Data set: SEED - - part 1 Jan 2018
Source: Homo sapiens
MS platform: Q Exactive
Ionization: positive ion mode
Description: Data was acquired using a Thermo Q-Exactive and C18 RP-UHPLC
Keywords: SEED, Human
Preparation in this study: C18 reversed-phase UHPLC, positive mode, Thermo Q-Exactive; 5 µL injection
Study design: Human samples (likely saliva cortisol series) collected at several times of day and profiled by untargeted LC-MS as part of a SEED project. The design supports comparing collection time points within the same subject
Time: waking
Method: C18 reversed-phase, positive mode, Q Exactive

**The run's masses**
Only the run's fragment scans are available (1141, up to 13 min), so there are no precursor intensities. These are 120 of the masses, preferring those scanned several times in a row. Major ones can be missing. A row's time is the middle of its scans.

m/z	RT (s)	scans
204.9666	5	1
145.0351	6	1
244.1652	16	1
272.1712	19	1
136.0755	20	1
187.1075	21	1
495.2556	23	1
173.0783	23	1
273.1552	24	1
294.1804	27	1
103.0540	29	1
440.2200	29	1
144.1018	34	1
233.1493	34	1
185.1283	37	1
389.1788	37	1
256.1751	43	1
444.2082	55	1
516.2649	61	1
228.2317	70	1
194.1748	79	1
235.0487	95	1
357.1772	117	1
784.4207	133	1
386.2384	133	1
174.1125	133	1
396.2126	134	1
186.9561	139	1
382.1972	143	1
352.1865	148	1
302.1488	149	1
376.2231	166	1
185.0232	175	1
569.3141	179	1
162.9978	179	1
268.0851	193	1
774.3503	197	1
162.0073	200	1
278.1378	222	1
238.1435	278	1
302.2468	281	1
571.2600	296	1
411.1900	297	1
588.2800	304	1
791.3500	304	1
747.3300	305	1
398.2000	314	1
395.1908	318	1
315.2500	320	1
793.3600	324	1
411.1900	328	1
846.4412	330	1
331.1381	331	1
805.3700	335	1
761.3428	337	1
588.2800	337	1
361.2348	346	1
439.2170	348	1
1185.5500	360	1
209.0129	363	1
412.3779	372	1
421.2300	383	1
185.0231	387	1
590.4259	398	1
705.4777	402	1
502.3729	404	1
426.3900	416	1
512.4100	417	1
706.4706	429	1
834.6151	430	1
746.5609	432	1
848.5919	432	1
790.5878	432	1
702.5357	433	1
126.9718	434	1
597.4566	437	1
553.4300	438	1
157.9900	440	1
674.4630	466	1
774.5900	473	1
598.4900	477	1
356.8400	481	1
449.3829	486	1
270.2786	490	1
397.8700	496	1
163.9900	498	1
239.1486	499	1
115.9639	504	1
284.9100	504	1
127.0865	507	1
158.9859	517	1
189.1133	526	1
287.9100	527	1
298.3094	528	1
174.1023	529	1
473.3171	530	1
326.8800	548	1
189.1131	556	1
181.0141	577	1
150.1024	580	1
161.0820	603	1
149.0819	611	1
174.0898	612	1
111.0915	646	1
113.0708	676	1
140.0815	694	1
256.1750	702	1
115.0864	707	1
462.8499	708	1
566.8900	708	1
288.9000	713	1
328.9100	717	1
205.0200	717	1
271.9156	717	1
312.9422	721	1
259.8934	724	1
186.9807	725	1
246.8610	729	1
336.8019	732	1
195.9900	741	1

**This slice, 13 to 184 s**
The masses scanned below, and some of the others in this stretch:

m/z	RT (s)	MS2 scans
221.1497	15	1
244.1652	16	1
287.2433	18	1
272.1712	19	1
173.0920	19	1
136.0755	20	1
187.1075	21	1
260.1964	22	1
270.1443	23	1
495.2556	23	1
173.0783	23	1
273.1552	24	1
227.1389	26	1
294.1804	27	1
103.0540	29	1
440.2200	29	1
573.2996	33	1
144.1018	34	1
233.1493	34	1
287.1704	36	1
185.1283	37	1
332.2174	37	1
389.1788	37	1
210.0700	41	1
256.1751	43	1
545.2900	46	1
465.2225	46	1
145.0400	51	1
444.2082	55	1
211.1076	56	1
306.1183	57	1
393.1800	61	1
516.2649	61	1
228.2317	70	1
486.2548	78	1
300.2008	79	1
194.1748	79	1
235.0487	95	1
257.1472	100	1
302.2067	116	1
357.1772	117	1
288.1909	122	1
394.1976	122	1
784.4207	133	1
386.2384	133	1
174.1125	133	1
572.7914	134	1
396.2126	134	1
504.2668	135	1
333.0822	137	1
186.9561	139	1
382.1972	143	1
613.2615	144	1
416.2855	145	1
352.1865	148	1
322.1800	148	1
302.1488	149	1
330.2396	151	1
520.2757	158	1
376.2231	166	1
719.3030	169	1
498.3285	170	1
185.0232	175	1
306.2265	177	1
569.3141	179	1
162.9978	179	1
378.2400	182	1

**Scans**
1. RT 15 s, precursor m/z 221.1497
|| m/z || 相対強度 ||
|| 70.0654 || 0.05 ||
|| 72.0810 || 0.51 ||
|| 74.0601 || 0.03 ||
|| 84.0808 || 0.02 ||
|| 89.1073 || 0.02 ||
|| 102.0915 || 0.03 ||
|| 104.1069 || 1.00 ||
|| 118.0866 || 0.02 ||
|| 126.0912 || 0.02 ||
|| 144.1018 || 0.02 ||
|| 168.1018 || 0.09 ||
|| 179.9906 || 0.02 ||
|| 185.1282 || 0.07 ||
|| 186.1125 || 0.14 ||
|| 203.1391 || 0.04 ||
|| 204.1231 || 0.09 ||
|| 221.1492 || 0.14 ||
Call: Likely formula C9H20N2O4 ([M+H]+, ion C9H21N2O4+). Likely class: Organooxygen compounds. A better scan would help confirm this.
Possible structures for C9H20N2O4 [M+H]+ (probability):
- 0.16 NCCCCNCC(=O)C(O)C(O)CO (in silico)
- 0.06 2-(4-aminobutylamino)oxane-3,4,5-triol, NCCCCNC1OCC(O)C(O)C1O
- 0.78 not listed
Assigned peaks:
- 70.0654 = C4H8N+
- 72.0810 = C4H10N+
- 104.1069 = C5H14NO+
- 168.1018 = C9H14NO2+ (loss of 2 H2O + NH3)
- 185.1282 = C9H17N2O2+ (loss of 2 H2O)
- 186.1125 = C9H16NO3+ (loss of H2O + NH3)
- 203.1391 = C9H19N2O3+ (loss of H2O)
- 204.1231 = C9H18NO4+ (loss of NH3)
- 221.1492 = C9H21N2O4+ (precursor)

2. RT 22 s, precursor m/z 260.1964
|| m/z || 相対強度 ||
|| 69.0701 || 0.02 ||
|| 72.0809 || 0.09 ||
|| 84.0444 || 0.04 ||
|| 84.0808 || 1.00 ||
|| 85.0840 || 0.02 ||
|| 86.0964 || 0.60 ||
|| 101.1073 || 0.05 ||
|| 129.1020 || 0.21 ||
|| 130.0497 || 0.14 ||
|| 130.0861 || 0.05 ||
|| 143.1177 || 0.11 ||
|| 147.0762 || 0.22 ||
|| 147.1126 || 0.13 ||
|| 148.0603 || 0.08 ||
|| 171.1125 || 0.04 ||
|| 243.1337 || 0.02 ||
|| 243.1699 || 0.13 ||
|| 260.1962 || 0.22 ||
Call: Likely formula C12H25N3O3 ([M+H]+, ion C12H26N3O3+). Likely class: Carboxylic acids and derivatives.
Possible structures for C12H25N3O3 [M+H]+ (probability):
- 0.09 Lysyl-Isoleucine, CCC(C)C(NC(=O)C(N)CCCCN)C(=O)O
- 0.05 isoleucyl-lysine, CCC(C)C(N)C(=O)NC(CCCCN)C(=O)O
- 0.05 H-Lys-Leu-OH, CC(C)CC(NC(=O)C(N)CCCCN)C(=O)O
- 0.03 6-amino-2-(2-aminohexanoylamino)hexanoic acid, CCCCC(N)C(=O)NC(CCCCN)C(=O)O
- 0.78 not listed
Assigned peaks:
- 72.0809 = C4H10N+
- 84.0444 = C4H6NO+
- 84.0808 = C5H10N+
- 86.0964 = C5H12N+
- 101.1073 = C5H13N2+
- 129.1020 = C6H13N2O+
- 130.0497 = C5H8NO3+
- 130.0861 = C6H12NO2+
- 143.1177 = C7H15N2O+
- 147.0762 = C5H11N2O3+
- 147.1126 = C6H15N2O2+
- 243.1699 = C12H23N2O3+ (loss of NH3)
- 260.1962 = C12H26N3O3+ (precursor)

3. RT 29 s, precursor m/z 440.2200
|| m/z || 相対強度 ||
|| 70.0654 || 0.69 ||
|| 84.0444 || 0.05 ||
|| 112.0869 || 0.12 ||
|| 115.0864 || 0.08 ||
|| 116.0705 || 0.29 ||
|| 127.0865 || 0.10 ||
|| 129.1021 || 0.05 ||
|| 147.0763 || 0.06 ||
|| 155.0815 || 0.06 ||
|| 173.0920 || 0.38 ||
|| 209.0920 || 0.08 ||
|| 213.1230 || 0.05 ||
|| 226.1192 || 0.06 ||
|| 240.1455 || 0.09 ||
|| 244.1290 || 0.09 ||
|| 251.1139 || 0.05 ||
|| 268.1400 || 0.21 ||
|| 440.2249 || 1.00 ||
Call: By mass alone: 173.0920 C7H13N2O3+, 155.0815 C7H11N2O2+, 147.0763 C5H11N2O3+, 129.1021 C6H13N2O+, 127.0865 C6H11N2O+, 116.0705 C5H10NO2+, 115.0864 C5H11N2O+, 112.0869 C5H10N3+, 84.0444 C4H6NO+, 70.0654 C4H8N+.

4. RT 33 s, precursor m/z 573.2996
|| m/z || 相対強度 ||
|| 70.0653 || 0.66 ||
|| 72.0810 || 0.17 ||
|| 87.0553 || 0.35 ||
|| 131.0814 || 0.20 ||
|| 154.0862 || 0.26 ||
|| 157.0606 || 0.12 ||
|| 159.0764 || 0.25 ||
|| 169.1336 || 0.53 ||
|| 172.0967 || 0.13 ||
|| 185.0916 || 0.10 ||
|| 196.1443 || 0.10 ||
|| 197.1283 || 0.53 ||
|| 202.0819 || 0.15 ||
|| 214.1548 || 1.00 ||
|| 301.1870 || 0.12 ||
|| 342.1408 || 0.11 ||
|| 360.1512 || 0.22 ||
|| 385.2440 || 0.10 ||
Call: Tentative formulas, best first: C26H42N6NaO7+, score 0.16. By mass alone: 172.0967 C8H14NO3+, 169.1336 C9H17N2O+, 159.0764 C6H11N2O3+, 157.0606 C6H9N2O3+, 154.0862 C8H12NO2+, 131.0814 C5H11N2O2+, 87.0553 C3H7N2O+, 72.0810 C4H10N+, 70.0653 C4H8N+.

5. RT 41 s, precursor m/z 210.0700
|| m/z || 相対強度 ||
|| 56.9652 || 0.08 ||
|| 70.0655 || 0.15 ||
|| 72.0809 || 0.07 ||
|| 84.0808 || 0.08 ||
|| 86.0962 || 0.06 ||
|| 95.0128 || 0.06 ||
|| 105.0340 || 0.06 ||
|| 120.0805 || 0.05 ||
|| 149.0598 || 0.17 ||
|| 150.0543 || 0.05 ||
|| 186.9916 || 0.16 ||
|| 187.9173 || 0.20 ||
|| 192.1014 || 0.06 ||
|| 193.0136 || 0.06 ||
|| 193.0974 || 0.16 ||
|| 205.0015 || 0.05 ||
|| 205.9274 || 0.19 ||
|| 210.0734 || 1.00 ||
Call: By mass alone: 120.0805 C8H10N+, 84.0808 C5H10N+, 70.0655 C4H8N+.

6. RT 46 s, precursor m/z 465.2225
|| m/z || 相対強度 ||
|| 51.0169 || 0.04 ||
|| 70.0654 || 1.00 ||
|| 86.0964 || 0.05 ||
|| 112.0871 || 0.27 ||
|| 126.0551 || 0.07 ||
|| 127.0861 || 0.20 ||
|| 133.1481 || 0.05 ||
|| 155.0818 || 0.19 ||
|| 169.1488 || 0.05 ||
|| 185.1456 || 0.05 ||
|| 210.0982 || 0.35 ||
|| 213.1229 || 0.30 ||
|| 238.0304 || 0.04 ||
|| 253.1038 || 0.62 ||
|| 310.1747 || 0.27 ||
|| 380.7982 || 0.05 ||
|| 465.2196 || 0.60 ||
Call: By mass alone: 155.0818 C7H11N2O2+, 126.0551 C6H8NO2+, 112.0871 C5H10N3+, 70.0654 C4H8N+.

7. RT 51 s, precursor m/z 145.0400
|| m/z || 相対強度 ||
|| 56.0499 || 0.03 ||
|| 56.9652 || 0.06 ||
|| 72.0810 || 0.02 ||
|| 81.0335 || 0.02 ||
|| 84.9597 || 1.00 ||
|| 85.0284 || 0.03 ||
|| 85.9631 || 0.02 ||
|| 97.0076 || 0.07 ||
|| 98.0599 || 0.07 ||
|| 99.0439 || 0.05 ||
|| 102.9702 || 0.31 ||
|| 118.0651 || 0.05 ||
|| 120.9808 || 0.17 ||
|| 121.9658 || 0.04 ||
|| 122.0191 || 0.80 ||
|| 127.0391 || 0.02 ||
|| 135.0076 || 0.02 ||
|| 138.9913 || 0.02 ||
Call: Unknown.

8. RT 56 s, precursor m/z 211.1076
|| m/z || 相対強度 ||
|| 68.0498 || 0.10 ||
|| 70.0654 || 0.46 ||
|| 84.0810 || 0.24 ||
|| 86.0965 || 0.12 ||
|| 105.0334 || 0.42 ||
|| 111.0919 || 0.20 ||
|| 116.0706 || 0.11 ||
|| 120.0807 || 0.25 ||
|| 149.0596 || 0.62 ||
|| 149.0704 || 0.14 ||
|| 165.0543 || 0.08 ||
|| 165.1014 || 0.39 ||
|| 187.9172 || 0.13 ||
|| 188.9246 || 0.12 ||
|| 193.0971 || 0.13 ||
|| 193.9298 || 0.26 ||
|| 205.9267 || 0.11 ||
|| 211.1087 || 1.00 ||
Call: Likely formula C10H14N2O3 ([M+H]+, ion C10H15N2O3+). Likely class: Carboxylic acids and derivatives.
Possible structures for C10H14N2O3 [M+H]+ (probability):
- 0.06 O=C(O)C1CCCN1C(=O)C1CCC=N1 (in silico)
- 0.05 Pelopurin A, O=C1C2CCCN2C(=O)C2(O)CCCN12
- 0.89 not listed
Assigned peaks:
- 68.0498 = C4H6N+
- 70.0654 = C4H8N+
- 84.0810 = C5H10N+
- 86.0965 = C5H12N+
- 105.0334 = C7H5O+
- 111.0919 = C6H11N2+
- 116.0706 = C5H10NO2+ (loss of C5H5NO)
- 120.0807 = C8H10N+ (loss of C2H5NO3)
- 149.0596 = C9H9O2+ (loss of CH6N2O)
- 149.0704 = C8H9N2O+ (loss of C2H6O2)
- 165.0543 = C9H9O3+ (loss of CH6N2)
- 165.1014 = C9H13N2O+ (loss of CH2O2)
- 193.0971 = C10H13N2O2+ (loss of H2O)
- 211.1087 = C10H15N2O3+ (precursor)

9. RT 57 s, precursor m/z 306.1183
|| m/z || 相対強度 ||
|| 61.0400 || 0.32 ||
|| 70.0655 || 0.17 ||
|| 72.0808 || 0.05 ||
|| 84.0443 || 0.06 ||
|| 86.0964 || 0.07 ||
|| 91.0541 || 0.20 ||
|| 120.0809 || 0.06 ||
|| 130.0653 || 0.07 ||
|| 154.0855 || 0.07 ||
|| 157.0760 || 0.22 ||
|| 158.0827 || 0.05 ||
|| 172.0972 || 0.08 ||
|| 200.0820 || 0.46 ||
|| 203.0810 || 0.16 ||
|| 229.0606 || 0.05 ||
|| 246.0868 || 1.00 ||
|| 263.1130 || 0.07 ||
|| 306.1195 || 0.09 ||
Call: By mass alone: 172.0972 C8H14NO3+, 91.0541 C7H7+, 86.0964 C5H12N+, 84.0443 C4H6NO+, 72.0808 C4H10N+, 70.0655 C4H8N+.

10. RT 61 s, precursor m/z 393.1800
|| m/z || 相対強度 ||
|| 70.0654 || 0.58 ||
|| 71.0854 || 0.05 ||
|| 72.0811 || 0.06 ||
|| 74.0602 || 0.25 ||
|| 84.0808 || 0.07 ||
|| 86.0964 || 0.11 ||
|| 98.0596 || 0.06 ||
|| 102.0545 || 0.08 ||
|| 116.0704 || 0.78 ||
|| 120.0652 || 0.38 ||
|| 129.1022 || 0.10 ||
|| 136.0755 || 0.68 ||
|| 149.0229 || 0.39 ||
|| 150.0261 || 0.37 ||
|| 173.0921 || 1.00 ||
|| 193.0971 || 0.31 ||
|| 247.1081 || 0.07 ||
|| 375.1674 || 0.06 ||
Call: Tentative composition C15H29N4O6S+. This spectrum alone may not be enough to confirm it.
Assigned peaks:
- 70.0654 = C4H8N+
- 71.0854 = C5H11+
- 72.0811 = C4H10N+
- 74.0602 = C3H8NO+
- 84.0808 = C5H10N+
- 86.0964 = C5H12N+
- 98.0596 = C5H8NO+
- 102.0545 = C4H8NO2+
- 116.0704 = C5H10NO2+
- 120.0652 = C4H10NO3+
- 129.1022 = C6H13N2O+
- 136.0755 = C8H10NO+
- 149.0229 = C8H5O3+
- 173.0921 = C7H13N2O3+
- 193.0971 = C10H13N2O2+
- 247.1081 = C13H15N2O3+

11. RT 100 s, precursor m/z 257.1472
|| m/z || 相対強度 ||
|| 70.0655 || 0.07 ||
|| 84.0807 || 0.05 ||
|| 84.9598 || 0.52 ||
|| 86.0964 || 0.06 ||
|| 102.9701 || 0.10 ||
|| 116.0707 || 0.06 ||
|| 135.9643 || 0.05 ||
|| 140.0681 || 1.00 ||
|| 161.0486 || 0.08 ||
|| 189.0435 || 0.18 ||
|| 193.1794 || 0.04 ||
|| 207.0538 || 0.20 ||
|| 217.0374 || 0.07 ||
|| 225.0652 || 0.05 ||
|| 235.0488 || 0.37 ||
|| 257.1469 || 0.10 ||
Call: By mass alone: 116.0707 C5H10NO2+, 86.0964 C5H12N+, 70.0655 C4H8N+.

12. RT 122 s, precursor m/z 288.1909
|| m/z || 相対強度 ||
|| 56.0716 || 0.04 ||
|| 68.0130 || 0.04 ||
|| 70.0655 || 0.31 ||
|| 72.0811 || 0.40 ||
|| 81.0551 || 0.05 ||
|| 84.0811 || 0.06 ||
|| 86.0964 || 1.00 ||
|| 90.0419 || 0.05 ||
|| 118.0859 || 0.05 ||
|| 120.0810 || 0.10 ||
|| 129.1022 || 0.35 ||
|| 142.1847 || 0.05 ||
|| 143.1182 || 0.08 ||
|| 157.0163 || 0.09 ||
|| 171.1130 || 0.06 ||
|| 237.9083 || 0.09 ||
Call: Tentatively Ile-Gly-Val, CCC(C)C(N)C(=O)NCC(=O)NC(C(=O)O)C(C)C or a related isomer (C13H25N3O4, [M+H]+). Likely class: Polypeptides.
Assigned peaks:
- 68.0130 = C3H2NO+
- 70.0655 = C4H8N+
- 72.0811 = C4H10N+
- 84.0811 = C5H10N+
- 86.0964 = C5H12N+
- 118.0859 = C5H12NO2+
- 120.0810 = C8H10N+
- 129.1022 = C6H13N2O+
- 143.1182 = C7H15N2O+
- 171.1130 = C8H15N2O2+

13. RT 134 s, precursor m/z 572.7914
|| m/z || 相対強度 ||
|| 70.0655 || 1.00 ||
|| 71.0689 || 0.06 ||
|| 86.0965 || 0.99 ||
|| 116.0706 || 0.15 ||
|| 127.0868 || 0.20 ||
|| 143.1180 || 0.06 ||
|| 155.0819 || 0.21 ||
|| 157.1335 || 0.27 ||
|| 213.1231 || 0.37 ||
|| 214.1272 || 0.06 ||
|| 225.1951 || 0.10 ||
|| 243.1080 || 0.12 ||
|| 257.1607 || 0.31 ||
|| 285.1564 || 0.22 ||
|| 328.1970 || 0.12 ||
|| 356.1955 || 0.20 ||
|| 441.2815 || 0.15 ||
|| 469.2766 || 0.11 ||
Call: By mass alone: 157.1335 C8H17N2O+, 155.0819 C7H11N2O2+, 143.1180 C7H15N2O+, 127.0868 C6H11N2O+, 116.0706 C5H10NO2+, 86.0965 C5H12N+, 70.0655 C4H8N+.

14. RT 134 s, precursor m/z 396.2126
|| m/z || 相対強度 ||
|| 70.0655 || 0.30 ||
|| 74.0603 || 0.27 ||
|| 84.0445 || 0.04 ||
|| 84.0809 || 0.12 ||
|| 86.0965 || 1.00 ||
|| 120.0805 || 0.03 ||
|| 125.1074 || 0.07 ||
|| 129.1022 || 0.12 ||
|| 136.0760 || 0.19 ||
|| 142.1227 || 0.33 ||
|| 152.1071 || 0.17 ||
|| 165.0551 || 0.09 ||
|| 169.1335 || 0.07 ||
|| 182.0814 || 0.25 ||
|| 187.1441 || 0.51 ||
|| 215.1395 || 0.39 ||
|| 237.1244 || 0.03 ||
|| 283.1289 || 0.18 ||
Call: Likely formula C19H29N3O6 ([M+H]+, ion C19H30N3O6+). Likely class: Polypeptides.
Possible structures for C19H29N3O6 [M+H]+ (probability):
- 0.27 Thr-Leu-Tyr, CC(C)CC(NC(=O)C(N)C(C)O)C(=O)NC(Cc1ccc(O)cc1)C(=O)O
- 0.11 Thr-Ile-Tyr, CCC(C)C(NC(=O)C(N)C(C)O)C(=O)NC(Cc1ccc(O)cc1)C(=O)O
- 0.62 not listed
Assigned peaks:
- 70.0655 = C4H8N+
- 74.0603 = C3H8NO+
- 84.0809 = C5H10N+
- 86.0965 = C5H12N+
- 125.1074 = C7H13N2+
- 129.1022 = C6H13N2O+
- 136.0760 = C8H10NO+
- 142.1227 = C8H16NO+
- 152.1071 = C9H14NO+
- 165.0551 = C9H9O3+
- 169.1335 = C9H17N2O+
- 182.0814 = C9H12NO3+
- 187.1441 = C9H19N2O2+
- 215.1395 = C10H19N2O3+
- 283.1289 = C13H19N2O5+

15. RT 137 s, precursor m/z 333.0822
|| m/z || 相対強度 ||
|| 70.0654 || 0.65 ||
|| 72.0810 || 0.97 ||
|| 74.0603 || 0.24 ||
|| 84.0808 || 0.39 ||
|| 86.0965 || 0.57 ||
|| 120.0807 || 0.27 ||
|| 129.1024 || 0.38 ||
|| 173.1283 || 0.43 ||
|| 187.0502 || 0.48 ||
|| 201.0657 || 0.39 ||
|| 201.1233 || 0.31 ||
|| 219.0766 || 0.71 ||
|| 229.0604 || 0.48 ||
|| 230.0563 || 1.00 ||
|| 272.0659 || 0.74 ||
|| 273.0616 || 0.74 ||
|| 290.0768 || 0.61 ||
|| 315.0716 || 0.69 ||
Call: Tentative composition C14H13N4O6+.
Assigned peaks:
- 70.0654 = C4H8N+
- 120.0807 = C8H10N+
- 187.0502 = C10H7N2O2+
- 201.0657 = C11H9N2O2+
- 219.0766 = C11H11N2O3+
- 229.0604 = C12H9N2O3+
- 230.0563 = C11H8N3O3+
- 272.0659 = C13H10N3O4+ (loss of CH3NO2)
- 273.0616 = C12H9N4O4+ (loss of C2H4O2)
- 290.0768 = C13H12N3O5+ (loss of HNCO)
- 315.0716 = C14H11N4O5+ (loss of H2O)

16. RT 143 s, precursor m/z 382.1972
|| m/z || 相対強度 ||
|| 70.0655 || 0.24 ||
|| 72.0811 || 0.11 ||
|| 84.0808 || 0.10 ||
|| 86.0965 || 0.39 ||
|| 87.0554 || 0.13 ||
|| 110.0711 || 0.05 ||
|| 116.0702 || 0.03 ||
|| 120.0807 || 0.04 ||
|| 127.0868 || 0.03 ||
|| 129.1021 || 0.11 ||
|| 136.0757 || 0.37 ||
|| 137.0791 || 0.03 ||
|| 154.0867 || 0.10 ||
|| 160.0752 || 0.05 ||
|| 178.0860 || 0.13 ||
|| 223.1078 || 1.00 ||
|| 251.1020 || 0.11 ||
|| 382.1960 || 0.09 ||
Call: Tentatively Ser-Tyr-Ile, CCC(C)C(NC(=O)C(Cc1ccc(O)cc1)NC(=O)C(N)CO)C(=O)O or a related isomer (C18H27N3O6, [M+H]+). Likely class: Polypeptides.
Possible structures for C18H27N3O6 [M+H]+ (probability):
- 0.17 Ser-Tyr-Ile, CCC(C)C(NC(=O)C(Cc1ccc(O)cc1)NC(=O)C(N)CO)C(=O)O
- 0.13 Ser-Tyr-Leu, CC(C)CC(NC(=O)C(Cc1ccc(O)cc1)NC(=O)C(N)CO)C(=O)O
- 0.70 not listed
Assigned peaks:
- 70.0655 = C4H8N+
- 72.0811 = C4H10N+
- 84.0808 = C5H10N+
- 86.0965 = C5H12N+
- 87.0554 = C3H7N2O+
- 110.0711 = C5H8N3+
- 120.0807 = C8H10N+
- 129.1021 = C6H13N2O+
- 136.0757 = C8H10NO+
- 154.0867 = C8H12NO2+
- 160.0752 = C10H10NO+
- 178.0860 = C10H12NO2+
- 223.1078 = C11H15N2O3+
- 251.1020 = C12H15N2O4+
- 382.1960 = C18H28N3O6+ (precursor)

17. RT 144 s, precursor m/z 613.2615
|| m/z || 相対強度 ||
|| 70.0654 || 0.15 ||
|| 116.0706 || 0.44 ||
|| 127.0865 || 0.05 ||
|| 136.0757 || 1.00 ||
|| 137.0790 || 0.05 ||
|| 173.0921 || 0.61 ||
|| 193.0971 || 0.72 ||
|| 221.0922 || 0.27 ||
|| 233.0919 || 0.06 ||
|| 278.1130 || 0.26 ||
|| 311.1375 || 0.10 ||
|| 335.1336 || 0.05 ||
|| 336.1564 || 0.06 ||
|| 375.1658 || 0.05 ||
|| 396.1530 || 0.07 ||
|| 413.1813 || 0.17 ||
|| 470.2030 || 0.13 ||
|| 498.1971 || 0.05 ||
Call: Likely formula C29H36N6O9 ([M+H]+, ion C29H37N6O9+). Likely class: Polypeptides.
Possible structures for C29H36N6O9 [M+H]+ (probability):
- 0.09 NC(Cc1ccc(O)cc1)C(=O)NCC(=O)NCC(=O)NC(Cc1ccc(O)cc1)C(=O)NCC(=O)N1CCCC1C(=O)O (in silico)
- 0.06 NCC(=O)NC(Cc1ccc(O)cc1)C(=O)NCC(=O)NC(Cc1ccc(O)cc1)C(=O)NCC(=O)N1CCCC1C(=O)O (in silico)
- 0.85 not listed
Assigned peaks:
- 70.0654 = C4H8N+
- 116.0706 = C5H10NO2+
- 127.0865 = C6H11N2O+
- 136.0757 = C8H10NO+
- 173.0921 = C7H13N2O3+
- 193.0971 = C10H13N2O2+
- 221.0922 = C11H13N2O3+
- 233.0919 = C12H13N2O3+
- 278.1130 = C13H16N3O4+
- 311.1375 = C16H17N5O2+•
- 470.2030 = C23H28N5O6+
- 498.1971 = C24H28N5O7+

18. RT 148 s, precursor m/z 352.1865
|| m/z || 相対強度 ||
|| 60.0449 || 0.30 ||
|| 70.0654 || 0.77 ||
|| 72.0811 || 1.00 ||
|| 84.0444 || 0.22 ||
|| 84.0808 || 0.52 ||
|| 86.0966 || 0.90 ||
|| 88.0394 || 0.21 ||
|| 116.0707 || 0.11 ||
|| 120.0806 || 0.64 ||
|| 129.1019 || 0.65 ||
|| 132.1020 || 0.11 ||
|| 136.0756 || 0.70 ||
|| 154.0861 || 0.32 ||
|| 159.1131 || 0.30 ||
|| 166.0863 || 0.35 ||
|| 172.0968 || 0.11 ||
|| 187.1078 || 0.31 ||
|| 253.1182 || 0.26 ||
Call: Tentatively Val-Ser-Phe, CC(C)C(N)C(=O)NC(CO)C(=O)NC(Cc1ccccc1)C(=O)O or a related isomer (C17H25N3O5, [M+H]+). Likely class: Polypeptides.
Assigned peaks:
- 60.0449 = C2H6NO+
- 70.0654 = C4H8N+
- 72.0811 = C4H10N+
- 84.0444 = C4H6NO+
- 84.0808 = C5H10N+
- 86.0966 = C5H12N+
- 88.0394 = C3H6NO2+
- 116.0707 = C5H10NO2+
- 120.0806 = C8H10N+
- 129.1019 = C6H13N2O+
- 132.1020 = C6H14NO2+
- 136.0756 = C8H10NO+
- 154.0861 = C8H12NO2+
- 159.1131 = C7H15N2O2+
- 166.0863 = C9H12NO2+
- 172.0968 = C8H14NO3+
- 187.1078 = C8H15N2O3+
- 253.1182 = C12H17N2O4+ (loss of C5H9NO)

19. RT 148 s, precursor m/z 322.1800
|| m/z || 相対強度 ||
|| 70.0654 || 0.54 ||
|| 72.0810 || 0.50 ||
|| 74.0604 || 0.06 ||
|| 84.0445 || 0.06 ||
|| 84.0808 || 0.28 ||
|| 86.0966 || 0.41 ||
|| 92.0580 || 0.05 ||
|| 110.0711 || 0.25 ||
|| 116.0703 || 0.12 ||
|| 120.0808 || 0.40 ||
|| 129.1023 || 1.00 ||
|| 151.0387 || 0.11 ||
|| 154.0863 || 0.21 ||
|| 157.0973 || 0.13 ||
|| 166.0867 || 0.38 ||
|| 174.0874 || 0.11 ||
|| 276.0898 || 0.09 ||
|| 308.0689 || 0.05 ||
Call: By mass alone: 174.0874 C6H12N3O3+, 166.0867 C9H12NO2+, 157.0973 C7H13N2O2+, 129.1023 C6H13N2O+, 120.0808 C8H10N+, 116.0703 C5H10NO2+, 110.0711 C5H8N3+, 86.0966 C5H12N+, 84.0808 C5H10N+, 84.0445 C4H6NO+, 74.0604 C3H8NO+, 72.0810 C4H10N+, 70.0654 C4H8N+.

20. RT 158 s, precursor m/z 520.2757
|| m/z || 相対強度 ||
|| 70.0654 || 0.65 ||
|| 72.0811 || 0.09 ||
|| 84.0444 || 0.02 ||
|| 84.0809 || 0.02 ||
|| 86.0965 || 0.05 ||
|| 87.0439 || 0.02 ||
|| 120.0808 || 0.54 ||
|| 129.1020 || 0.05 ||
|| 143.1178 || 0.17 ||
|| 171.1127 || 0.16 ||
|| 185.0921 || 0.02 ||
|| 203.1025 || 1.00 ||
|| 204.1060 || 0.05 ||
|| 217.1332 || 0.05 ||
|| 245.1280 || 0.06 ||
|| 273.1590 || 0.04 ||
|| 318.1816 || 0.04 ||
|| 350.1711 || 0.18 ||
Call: Likely formula C25H37N5O7 ([M+H]+, ion C25H38N5O7+). Likely class: Polypeptides.
Possible structures for C25H37N5O7 [M+H]+ (probability):
- 0.14 CC(N)C(=O)NC(C(=O)NC(Cc1ccccc1)C(=O)N1CCCC1C(=O)NC(CO)C(=O)O)C(C)C (in silico)
- 0.86 not listed
Assigned peaks:
- 70.0654 = C4H8N+
- 72.0811 = C4H10N+
- 86.0965 = C5H12N+
- 120.0808 = C8H10N+
- 129.1020 = C6H13N2O+
- 143.1178 = C7H15N2O+
- 171.1127 = C8H15N2O2+
- 203.1025 = C8H15N2O4+
- 217.1332 = C13H17N2O+
- 245.1280 = C14H17N2O2+
- 350.1711 = C17H24N3O5+

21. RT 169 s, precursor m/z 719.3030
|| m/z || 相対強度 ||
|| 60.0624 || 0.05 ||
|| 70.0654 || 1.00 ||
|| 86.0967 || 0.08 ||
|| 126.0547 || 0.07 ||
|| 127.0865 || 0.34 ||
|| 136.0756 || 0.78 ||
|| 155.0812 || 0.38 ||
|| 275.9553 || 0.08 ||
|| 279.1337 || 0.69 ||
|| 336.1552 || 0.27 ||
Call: Composition C36H43N6O10+; not identified further.
Assigned peaks:
- 70.0654 = C4H8N+
- 86.0967 = C5H12N+
- 126.0547 = C6H8NO2+
- 127.0865 = C6H11N2O+
- 136.0756 = C8H10NO+
- 155.0812 = C7H11N2O2+
- 279.1337 = C14H19N2O4+
- 336.1552 = C16H22N3O5+

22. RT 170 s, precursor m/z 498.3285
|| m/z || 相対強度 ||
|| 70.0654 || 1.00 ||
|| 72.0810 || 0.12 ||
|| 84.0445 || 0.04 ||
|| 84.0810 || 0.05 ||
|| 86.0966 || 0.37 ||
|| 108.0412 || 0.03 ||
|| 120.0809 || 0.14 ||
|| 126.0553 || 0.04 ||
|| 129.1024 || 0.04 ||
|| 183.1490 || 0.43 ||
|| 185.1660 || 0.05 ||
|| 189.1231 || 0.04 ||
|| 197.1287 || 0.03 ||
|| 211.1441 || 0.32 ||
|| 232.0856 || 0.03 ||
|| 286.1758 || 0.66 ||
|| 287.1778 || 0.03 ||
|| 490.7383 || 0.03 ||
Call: Likely formula C24H43N5O6 ([M+H]+, ion C24H44N5O6+).
Possible structures for C24H43N5O6 [M+H]+ (probability):
- 0.07 CC(C)CC(N)C(=O)NC(C(=O)N1CCCC1C(=O)NC(CC(C)C)C(=O)NCC(=O)O)C(C)C (in silico)
- 0.03 CCC(C)C(N)C(=O)NC(C(=O)N1CCCC1C(=O)NC(CC(C)C)C(=O)NCC(=O)O)C(C)C (in silico)
- 0.90 not listed
Assigned peaks:
- 70.0654 = C4H8N+
- 72.0810 = C4H10N+
- 84.0810 = C5H10N+
- 86.0966 = C5H12N+
- 120.0809 = C8H10N+
- 126.0553 = C6H8NO2+
- 129.1024 = C6H13N2O+
- 183.1490 = C10H19N2O+
- 211.1441 = C11H19N2O2+
- 286.1758 = C13H24N3O4+

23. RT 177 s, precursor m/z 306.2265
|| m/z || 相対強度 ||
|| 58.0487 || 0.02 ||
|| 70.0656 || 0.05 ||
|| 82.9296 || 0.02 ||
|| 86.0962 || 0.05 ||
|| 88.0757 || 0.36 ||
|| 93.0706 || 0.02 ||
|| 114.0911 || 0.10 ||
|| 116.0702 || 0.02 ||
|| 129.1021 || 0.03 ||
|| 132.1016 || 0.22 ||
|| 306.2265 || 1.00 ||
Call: Tentative formulas, best first: C15H32NO5+, score 0.72. Assuming C15H32NO5+: fragments: 132.1016 C6H14NO2+, 116.0702 C5H10NO2+, 114.0911 C6H12NO+, 93.0706 C7H9+, 88.0757 C4H10NO+, 86.0962 C5H12N+, 70.0656 C4H8N+.

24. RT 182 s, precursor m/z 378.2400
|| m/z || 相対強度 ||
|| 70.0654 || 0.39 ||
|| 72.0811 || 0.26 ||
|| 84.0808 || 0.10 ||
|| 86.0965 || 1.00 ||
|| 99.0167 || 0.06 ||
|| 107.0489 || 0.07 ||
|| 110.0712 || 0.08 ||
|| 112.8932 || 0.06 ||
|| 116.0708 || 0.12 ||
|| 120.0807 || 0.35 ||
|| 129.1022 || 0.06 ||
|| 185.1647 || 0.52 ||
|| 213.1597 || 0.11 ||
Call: Tentatively Leu-Val-Phe, CC(C)CC(N)C(=O)NC(C(=O)NC(Cc1ccccc1)C(=O)O)C(C)C or a related isomer (C20H31N3O4, [M+H]+). Likely class: Polypeptides.
Possible structures for C20H31N3O4 [M+H]+ (probability):
- 0.18 Leu-Val-Phe, CC(C)CC(N)C(=O)NC(C(=O)NC(Cc1ccccc1)C(=O)O)C(C)C
- 0.09 Ile-Val-Phe, CCC(C)C(N)C(=O)NC(C(=O)NC(Cc1ccccc1)C(=O)O)C(C)C
- 0.03 Val-Ile-Phe, CCC(C)C(NC(=O)C(N)C(C)C)C(=O)NC(Cc1ccccc1)C(=O)O
- 0.70 not listed
Assigned peaks:
- 70.0654 = C4H8N+
- 72.0811 = C4H10N+
- 84.0808 = C5H10N+
- 86.0965 = C5H12N+
- 107.0489 = C7H7O+
- 110.0712 = C5H8N3+
- 116.0708 = C5H10NO2+
- 120.0807 = C8H10N+
- 129.1022 = C6H13N2O+
- 185.1647 = C10H21N2O+
- 213.1597 = C11H21N2O2+

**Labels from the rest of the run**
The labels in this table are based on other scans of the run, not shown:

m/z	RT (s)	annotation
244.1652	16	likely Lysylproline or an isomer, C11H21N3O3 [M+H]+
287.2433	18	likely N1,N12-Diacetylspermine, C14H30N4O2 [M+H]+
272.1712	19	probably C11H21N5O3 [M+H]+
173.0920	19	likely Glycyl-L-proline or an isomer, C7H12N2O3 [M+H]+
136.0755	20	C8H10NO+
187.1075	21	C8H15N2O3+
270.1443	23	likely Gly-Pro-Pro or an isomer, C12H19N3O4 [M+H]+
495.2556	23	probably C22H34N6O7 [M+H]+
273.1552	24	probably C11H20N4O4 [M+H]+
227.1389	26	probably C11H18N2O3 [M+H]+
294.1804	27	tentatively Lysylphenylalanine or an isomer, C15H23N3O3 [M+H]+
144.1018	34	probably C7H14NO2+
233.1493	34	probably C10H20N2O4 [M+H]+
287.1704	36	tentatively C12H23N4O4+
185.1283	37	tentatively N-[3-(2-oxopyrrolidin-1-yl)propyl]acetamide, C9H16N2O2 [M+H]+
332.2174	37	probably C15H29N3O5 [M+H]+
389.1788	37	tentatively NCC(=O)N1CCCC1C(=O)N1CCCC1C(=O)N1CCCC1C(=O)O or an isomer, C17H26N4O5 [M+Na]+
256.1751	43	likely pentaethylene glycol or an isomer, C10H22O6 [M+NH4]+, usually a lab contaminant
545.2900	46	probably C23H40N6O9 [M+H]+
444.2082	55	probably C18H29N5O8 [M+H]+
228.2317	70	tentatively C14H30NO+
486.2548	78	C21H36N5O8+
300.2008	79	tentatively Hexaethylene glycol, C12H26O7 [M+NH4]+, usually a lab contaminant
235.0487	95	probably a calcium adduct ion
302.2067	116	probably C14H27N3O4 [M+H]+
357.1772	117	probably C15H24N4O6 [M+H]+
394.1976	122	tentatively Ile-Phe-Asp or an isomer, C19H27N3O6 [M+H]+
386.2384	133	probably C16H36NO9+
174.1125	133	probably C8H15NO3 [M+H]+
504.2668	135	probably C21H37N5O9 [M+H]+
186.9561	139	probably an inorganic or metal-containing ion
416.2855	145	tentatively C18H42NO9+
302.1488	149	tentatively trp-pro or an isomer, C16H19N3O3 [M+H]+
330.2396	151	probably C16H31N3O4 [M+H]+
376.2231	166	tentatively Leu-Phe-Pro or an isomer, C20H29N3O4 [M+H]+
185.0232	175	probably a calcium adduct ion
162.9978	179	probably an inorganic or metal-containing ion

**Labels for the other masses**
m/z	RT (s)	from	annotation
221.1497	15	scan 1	probably C9H20N2O4 [M+H]+
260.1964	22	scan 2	probably C12H25N3O3 [M+H]+
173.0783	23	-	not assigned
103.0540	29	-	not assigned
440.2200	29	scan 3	not assigned
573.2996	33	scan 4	not assigned
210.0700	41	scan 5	not assigned
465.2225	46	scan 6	not assigned
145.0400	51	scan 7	not assigned
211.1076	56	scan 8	probably C10H14N2O3 [M+H]+
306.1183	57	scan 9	not assigned
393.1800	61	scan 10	tentatively C15H29N4O6S+
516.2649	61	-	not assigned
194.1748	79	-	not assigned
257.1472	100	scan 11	not assigned
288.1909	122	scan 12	tentatively Ile-Gly-Val or an isomer, C13H25N3O4 [M+H]+
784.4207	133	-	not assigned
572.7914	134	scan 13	not assigned
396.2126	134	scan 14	probably C19H29N3O6 [M+H]+
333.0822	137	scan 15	tentatively C14H13N4O6+
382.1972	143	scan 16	tentatively Ser-Tyr-Ile or an isomer, C18H27N3O6 [M+H]+
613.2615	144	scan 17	probably C29H36N6O9 [M+H]+
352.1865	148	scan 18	tentatively Val-Ser-Phe or an isomer, C17H25N3O5 [M+H]+
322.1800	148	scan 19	not assigned
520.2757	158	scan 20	probably C25H37N5O7 [M+H]+
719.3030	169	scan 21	C36H43N6O10+
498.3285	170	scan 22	probably C24H43N5O6 [M+H]+
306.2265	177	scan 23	not assigned
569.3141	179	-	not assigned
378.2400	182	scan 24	tentatively Leu-Val-Phe or an isomer, C20H31N3O4 [M+H]+